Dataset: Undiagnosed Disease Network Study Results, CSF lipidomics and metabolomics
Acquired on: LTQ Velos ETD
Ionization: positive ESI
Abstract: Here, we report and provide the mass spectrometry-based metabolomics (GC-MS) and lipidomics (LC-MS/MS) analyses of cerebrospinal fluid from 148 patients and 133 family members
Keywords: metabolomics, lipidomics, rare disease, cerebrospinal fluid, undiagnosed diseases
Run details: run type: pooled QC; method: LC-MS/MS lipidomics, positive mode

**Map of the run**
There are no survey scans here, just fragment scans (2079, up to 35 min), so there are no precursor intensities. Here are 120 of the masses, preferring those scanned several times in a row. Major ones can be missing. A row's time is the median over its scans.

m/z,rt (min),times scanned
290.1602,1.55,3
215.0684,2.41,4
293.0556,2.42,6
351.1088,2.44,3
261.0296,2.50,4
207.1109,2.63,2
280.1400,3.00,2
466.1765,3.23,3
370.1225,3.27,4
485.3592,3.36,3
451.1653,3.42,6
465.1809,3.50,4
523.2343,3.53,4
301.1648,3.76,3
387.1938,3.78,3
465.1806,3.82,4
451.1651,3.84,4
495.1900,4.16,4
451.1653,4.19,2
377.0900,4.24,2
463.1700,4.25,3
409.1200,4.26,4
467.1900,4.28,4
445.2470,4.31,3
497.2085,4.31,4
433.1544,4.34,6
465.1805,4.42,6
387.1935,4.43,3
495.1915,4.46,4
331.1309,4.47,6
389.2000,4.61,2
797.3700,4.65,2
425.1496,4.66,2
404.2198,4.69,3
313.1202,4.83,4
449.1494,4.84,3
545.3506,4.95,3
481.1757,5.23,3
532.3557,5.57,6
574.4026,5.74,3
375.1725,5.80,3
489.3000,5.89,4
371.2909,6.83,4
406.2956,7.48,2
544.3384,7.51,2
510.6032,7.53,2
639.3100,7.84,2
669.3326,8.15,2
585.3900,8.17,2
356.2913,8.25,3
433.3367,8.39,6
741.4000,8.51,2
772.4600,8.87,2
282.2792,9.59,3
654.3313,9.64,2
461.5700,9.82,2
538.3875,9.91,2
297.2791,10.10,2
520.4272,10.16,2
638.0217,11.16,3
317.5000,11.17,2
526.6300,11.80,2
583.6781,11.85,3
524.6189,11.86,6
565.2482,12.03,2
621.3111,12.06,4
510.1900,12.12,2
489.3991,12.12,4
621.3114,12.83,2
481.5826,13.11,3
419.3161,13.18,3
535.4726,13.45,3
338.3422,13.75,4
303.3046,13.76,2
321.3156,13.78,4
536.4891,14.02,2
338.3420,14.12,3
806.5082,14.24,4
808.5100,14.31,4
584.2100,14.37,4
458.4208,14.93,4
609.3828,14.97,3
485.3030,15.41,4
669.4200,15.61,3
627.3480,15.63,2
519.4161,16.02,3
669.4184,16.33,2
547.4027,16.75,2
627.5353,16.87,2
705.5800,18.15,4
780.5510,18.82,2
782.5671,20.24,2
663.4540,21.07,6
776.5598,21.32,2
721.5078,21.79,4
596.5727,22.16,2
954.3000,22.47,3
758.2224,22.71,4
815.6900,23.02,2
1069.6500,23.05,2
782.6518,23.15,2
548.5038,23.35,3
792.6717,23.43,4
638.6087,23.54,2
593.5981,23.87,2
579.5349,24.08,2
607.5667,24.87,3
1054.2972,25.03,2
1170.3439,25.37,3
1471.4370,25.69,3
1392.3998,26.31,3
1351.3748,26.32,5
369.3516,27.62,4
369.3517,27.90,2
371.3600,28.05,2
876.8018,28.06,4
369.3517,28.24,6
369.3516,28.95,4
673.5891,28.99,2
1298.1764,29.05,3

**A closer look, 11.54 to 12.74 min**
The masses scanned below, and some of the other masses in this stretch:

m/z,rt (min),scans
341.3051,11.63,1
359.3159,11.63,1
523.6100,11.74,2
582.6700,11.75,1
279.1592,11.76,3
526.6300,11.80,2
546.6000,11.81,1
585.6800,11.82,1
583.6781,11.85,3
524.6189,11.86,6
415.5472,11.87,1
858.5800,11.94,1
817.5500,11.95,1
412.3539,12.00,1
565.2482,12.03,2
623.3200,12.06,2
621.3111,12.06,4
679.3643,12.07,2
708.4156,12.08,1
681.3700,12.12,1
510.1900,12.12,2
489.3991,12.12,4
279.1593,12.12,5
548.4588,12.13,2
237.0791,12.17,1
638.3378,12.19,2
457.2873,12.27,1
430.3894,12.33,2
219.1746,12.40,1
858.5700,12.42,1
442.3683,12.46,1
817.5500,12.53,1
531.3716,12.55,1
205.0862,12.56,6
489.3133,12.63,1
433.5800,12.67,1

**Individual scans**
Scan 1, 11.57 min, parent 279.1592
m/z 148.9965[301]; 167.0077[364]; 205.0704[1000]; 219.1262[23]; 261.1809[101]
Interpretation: The ion is C16H23O4+. A better scan would help confirm this. Much of the strong signal is not assigned to this ion.

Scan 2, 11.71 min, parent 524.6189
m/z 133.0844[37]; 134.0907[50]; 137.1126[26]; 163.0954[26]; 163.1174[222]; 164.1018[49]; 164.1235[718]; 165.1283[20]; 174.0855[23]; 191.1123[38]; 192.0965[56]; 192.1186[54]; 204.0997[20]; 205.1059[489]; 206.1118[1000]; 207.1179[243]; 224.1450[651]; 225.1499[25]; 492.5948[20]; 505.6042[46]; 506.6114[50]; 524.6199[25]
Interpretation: Likely inorganic or metal-containing ion. A better scan would help confirm this.

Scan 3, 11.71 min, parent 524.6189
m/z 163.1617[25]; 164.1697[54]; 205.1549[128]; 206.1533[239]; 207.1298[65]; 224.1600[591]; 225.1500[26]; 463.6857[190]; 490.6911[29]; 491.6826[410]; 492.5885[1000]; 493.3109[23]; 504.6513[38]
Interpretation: Likely inorganic or metal-containing ion. A better scan would help confirm this.

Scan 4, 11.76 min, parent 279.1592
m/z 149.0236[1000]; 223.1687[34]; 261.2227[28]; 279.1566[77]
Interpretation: [M+H]+ of C16H22O4; a weak lead is Dibutyl phthalate, CCCCOC(=O)c1ccccc1C(=O)OCCCC or something close to it. Likely class: Benzene and substituted derivatives.
Fragment ions: 149.0236 C8H5O3+; 279.1566 C16H23O4+ precursor

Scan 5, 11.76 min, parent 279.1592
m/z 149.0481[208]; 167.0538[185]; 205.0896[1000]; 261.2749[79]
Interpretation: The ion is C16H23O4+. A better scan would help confirm this. Much of the strong signal is not assigned to this ion.

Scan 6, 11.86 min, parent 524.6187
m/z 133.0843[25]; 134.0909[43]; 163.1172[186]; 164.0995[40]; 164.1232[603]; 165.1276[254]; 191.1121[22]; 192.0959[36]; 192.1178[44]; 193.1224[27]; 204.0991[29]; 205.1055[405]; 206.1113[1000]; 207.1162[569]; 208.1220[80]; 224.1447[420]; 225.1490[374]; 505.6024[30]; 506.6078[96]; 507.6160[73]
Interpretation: Likely inorganic or metal-containing ion. A better scan would help confirm this.

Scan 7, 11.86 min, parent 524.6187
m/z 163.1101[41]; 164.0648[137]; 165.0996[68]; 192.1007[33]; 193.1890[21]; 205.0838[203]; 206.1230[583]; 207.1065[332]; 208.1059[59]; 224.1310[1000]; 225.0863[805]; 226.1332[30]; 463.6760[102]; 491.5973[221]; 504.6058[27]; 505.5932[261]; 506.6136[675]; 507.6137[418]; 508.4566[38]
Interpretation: Likely inorganic or metal-containing ion. A better scan would help confirm this.

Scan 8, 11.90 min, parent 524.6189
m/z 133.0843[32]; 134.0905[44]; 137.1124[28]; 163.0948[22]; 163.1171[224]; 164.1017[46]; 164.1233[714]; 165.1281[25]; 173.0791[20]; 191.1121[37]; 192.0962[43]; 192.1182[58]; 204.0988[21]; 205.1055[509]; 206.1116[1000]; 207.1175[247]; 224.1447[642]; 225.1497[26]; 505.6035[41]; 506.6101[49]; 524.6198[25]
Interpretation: Likely inorganic or metal-containing ion. A better scan would help confirm this.

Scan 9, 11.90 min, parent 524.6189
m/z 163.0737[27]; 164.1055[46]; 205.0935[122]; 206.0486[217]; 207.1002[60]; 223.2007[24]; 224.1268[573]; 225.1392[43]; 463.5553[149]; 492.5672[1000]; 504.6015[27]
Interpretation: Likely inorganic or metal-containing ion. A better scan would help confirm this.

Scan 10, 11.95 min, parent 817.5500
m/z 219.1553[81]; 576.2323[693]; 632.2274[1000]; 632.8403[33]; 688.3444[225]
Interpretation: Tentative composition C48H73N4O7+. A better scan would help confirm this. Much of the strong signal is not assigned to this ion.

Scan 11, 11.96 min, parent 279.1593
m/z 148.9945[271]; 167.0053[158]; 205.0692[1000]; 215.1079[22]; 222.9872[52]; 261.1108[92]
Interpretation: The ion is C16H23O4+. A better scan would help confirm this. Much of the strong signal is not assigned to this ion.

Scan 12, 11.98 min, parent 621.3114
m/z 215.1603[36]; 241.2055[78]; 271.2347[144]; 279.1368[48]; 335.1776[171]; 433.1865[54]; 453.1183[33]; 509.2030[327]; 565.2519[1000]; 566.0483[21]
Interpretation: The ion is C33H51O7P2+. A better scan would help confirm this.

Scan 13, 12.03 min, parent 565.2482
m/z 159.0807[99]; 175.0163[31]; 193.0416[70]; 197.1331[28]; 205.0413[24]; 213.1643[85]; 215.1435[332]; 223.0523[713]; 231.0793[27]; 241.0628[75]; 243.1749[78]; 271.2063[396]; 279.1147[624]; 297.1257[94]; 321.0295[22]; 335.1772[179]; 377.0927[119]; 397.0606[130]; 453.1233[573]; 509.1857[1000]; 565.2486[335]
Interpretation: Tentative composition C29H43O7P2+.
Fragment ions: 159.0807 C11H11O+; 213.1643 C16H21+; 215.1435 C15H19O+; 223.0523 C11H12O3P+; 241.0628 C11H14O4P+; 243.1749 C17H23O+; 271.2063 C19H27O+; 279.1147 C15H20O3P+; 297.1257 C15H22O4P+; 335.1772 C19H28O3P+; 377.0927 C15H23O7P2+; 397.0606 C17H19O7P2+; 453.1233 C21H27O7P2+; 509.1857 C25H35O7P2+ loss of C4H8; 565.2486 C29H43O7P2+ precursor

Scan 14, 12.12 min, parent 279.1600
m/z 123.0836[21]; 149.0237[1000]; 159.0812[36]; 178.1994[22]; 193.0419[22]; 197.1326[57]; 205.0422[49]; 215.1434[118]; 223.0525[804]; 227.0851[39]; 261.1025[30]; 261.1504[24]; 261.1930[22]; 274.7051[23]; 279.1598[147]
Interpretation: [M+H]+ of C16H22O4; a weak lead is Dibutyl phthalate, CCCCOC(=O)c1ccccc1C(=O)OCCCC or something close to it. Likely class: Benzene and substituted derivatives.
Fragment ions: 149.0237 C8H5O3+; 197.1326 C15H17+; 215.1434 C15H19O+ loss of CH2O2 + H2O; 279.1598 C16H23O4+ precursor

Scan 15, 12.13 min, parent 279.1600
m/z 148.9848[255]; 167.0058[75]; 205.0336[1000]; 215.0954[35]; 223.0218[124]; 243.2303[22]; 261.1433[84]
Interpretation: The ion is C16H23O4+. A better scan would help confirm this. Much of the strong signal is not assigned to this ion.

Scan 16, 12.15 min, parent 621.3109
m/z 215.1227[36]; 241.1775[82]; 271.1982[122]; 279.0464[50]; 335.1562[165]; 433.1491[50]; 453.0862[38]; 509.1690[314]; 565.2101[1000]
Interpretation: The ion is C33H51O7P2+. A better scan would help confirm this. Much of the strong signal is not assigned to this ion.

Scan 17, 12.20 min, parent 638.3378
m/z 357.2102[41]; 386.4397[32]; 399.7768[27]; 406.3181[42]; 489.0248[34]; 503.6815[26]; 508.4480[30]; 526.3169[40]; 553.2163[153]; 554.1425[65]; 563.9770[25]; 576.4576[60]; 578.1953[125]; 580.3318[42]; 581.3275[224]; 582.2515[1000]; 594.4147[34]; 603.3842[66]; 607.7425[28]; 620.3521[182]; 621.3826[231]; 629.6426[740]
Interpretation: Tentative composition C33H54NO7P2+. This ion alone may not settle the call. Much of the strong signal is not assigned to this ion.

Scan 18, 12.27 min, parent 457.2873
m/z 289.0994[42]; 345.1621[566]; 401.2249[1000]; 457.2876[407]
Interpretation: Ion C28H42O3P+, likely [M+H]+ of C28H41O3P; structure open.
Fragment ions: 289.0994 C16H18O3P+; 345.1621 C20H26O3P+; 401.2249 C24H34O3P+ loss of C4H8; 457.2876 C28H42O3P+ precursor
Structure candidates for C28H41O3P [M+H]+, most likely first: 0.27 CC(C)(C)c1cc(C(C)(C)C)c2op(O)oc3c(C(C)(C)C)cc(C(C)(C)C)cc3c2c1; 0.73 something else

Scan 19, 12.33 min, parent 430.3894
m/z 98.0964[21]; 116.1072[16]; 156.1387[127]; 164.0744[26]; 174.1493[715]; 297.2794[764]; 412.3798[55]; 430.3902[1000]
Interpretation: Ion C25H52NO4+, likely [M+H]+ of C25H51NO4; structure open. Likely class: Fatty Acyls.
Fragment ions: 156.1387 C9H18NO+; 174.1493 C9H20NO2+; 297.2794 C19H37O2+; 412.3798 C25H50NO3+ loss of H2O; 430.3902 C25H52NO4+ precursor
Structure candidates for C25H51NO4 [M+H]+, most likely first: 0.17 CCCCCCCCCCCCCCCC(=O)OC(C)CN(CC(C)O)CC(C)O (in silico); 0.83 something else

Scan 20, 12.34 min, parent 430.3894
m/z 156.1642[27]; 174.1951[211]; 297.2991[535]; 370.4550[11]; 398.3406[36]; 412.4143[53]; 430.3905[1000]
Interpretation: The ion is C25H52NO4+. A better scan would help confirm this.

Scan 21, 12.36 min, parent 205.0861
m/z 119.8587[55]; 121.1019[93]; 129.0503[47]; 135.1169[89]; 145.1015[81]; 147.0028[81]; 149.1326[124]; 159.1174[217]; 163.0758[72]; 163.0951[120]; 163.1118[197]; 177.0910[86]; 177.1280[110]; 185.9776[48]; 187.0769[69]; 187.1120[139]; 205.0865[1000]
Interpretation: Tentative composition C12H13O3+. A better scan would help confirm this.

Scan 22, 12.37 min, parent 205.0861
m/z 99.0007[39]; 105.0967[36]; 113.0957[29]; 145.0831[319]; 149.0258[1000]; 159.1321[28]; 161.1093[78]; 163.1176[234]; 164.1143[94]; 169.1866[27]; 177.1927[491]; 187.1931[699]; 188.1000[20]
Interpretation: Tentative composition C12H13O3+. A better scan would help confirm this. Much of the strong signal is not assigned to this ion.

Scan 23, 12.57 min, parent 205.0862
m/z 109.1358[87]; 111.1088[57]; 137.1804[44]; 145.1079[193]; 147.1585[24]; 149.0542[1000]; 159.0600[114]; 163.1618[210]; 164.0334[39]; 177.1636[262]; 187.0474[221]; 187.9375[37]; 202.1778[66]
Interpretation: Tentative composition C12H13O3+. A better scan would help confirm this. Much of the strong signal is not assigned to this ion.

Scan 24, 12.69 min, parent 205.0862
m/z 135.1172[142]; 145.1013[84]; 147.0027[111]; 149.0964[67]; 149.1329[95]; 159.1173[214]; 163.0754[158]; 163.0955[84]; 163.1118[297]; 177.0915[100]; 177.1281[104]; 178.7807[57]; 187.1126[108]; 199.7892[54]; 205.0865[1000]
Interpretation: Tentative composition C12H13O3+. A better scan would help confirm this.

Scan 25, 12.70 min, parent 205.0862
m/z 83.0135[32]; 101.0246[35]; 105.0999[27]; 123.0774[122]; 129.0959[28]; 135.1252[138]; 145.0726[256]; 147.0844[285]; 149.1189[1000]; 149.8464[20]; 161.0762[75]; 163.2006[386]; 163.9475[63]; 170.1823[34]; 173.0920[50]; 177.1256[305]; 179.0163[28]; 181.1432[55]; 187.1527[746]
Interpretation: Tentative composition C12H13O3+. A better scan would help confirm this. Much of the strong signal is not assigned to this ion.

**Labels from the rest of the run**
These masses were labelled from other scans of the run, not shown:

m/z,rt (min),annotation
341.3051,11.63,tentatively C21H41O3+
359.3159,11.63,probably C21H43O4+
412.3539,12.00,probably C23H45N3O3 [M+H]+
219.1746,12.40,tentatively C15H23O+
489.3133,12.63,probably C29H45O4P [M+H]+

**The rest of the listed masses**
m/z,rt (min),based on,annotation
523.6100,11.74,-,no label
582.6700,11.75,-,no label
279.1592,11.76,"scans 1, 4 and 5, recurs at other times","tentatively Dibutyl phthalate or an isomer, C16H22O4 [M+H]+, usually a lab contaminant (perhaps background, or a peak's tail)"
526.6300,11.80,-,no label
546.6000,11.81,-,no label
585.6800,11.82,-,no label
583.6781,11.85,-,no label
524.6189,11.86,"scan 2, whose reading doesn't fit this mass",no label
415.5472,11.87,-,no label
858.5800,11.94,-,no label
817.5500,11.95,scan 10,tentatively C48H73N4O7+ (the spectrum may be mixed)
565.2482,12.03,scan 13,tentatively C29H43O7P2+
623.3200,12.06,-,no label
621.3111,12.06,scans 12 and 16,probably C33H51O7P2+
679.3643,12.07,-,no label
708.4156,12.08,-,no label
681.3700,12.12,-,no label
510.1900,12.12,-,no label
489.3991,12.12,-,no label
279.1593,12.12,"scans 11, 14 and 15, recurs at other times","tentatively Dibutyl phthalate or an isomer, C16H22O4 [M+H]+, usually a lab contaminant (perhaps background, or a peak's tail)"
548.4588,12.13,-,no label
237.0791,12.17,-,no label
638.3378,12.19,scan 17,tentatively C33H54NO7P2+ (the spectrum may be mixed)
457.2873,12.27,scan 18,probably C28H41O3P [M+H]+
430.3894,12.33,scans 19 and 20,probably C25H51NO4 [M+H]+
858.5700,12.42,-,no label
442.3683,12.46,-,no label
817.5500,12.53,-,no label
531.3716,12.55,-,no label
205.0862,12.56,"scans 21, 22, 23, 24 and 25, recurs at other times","tentatively C12H13O3+ (perhaps background, or a peak's tail)"
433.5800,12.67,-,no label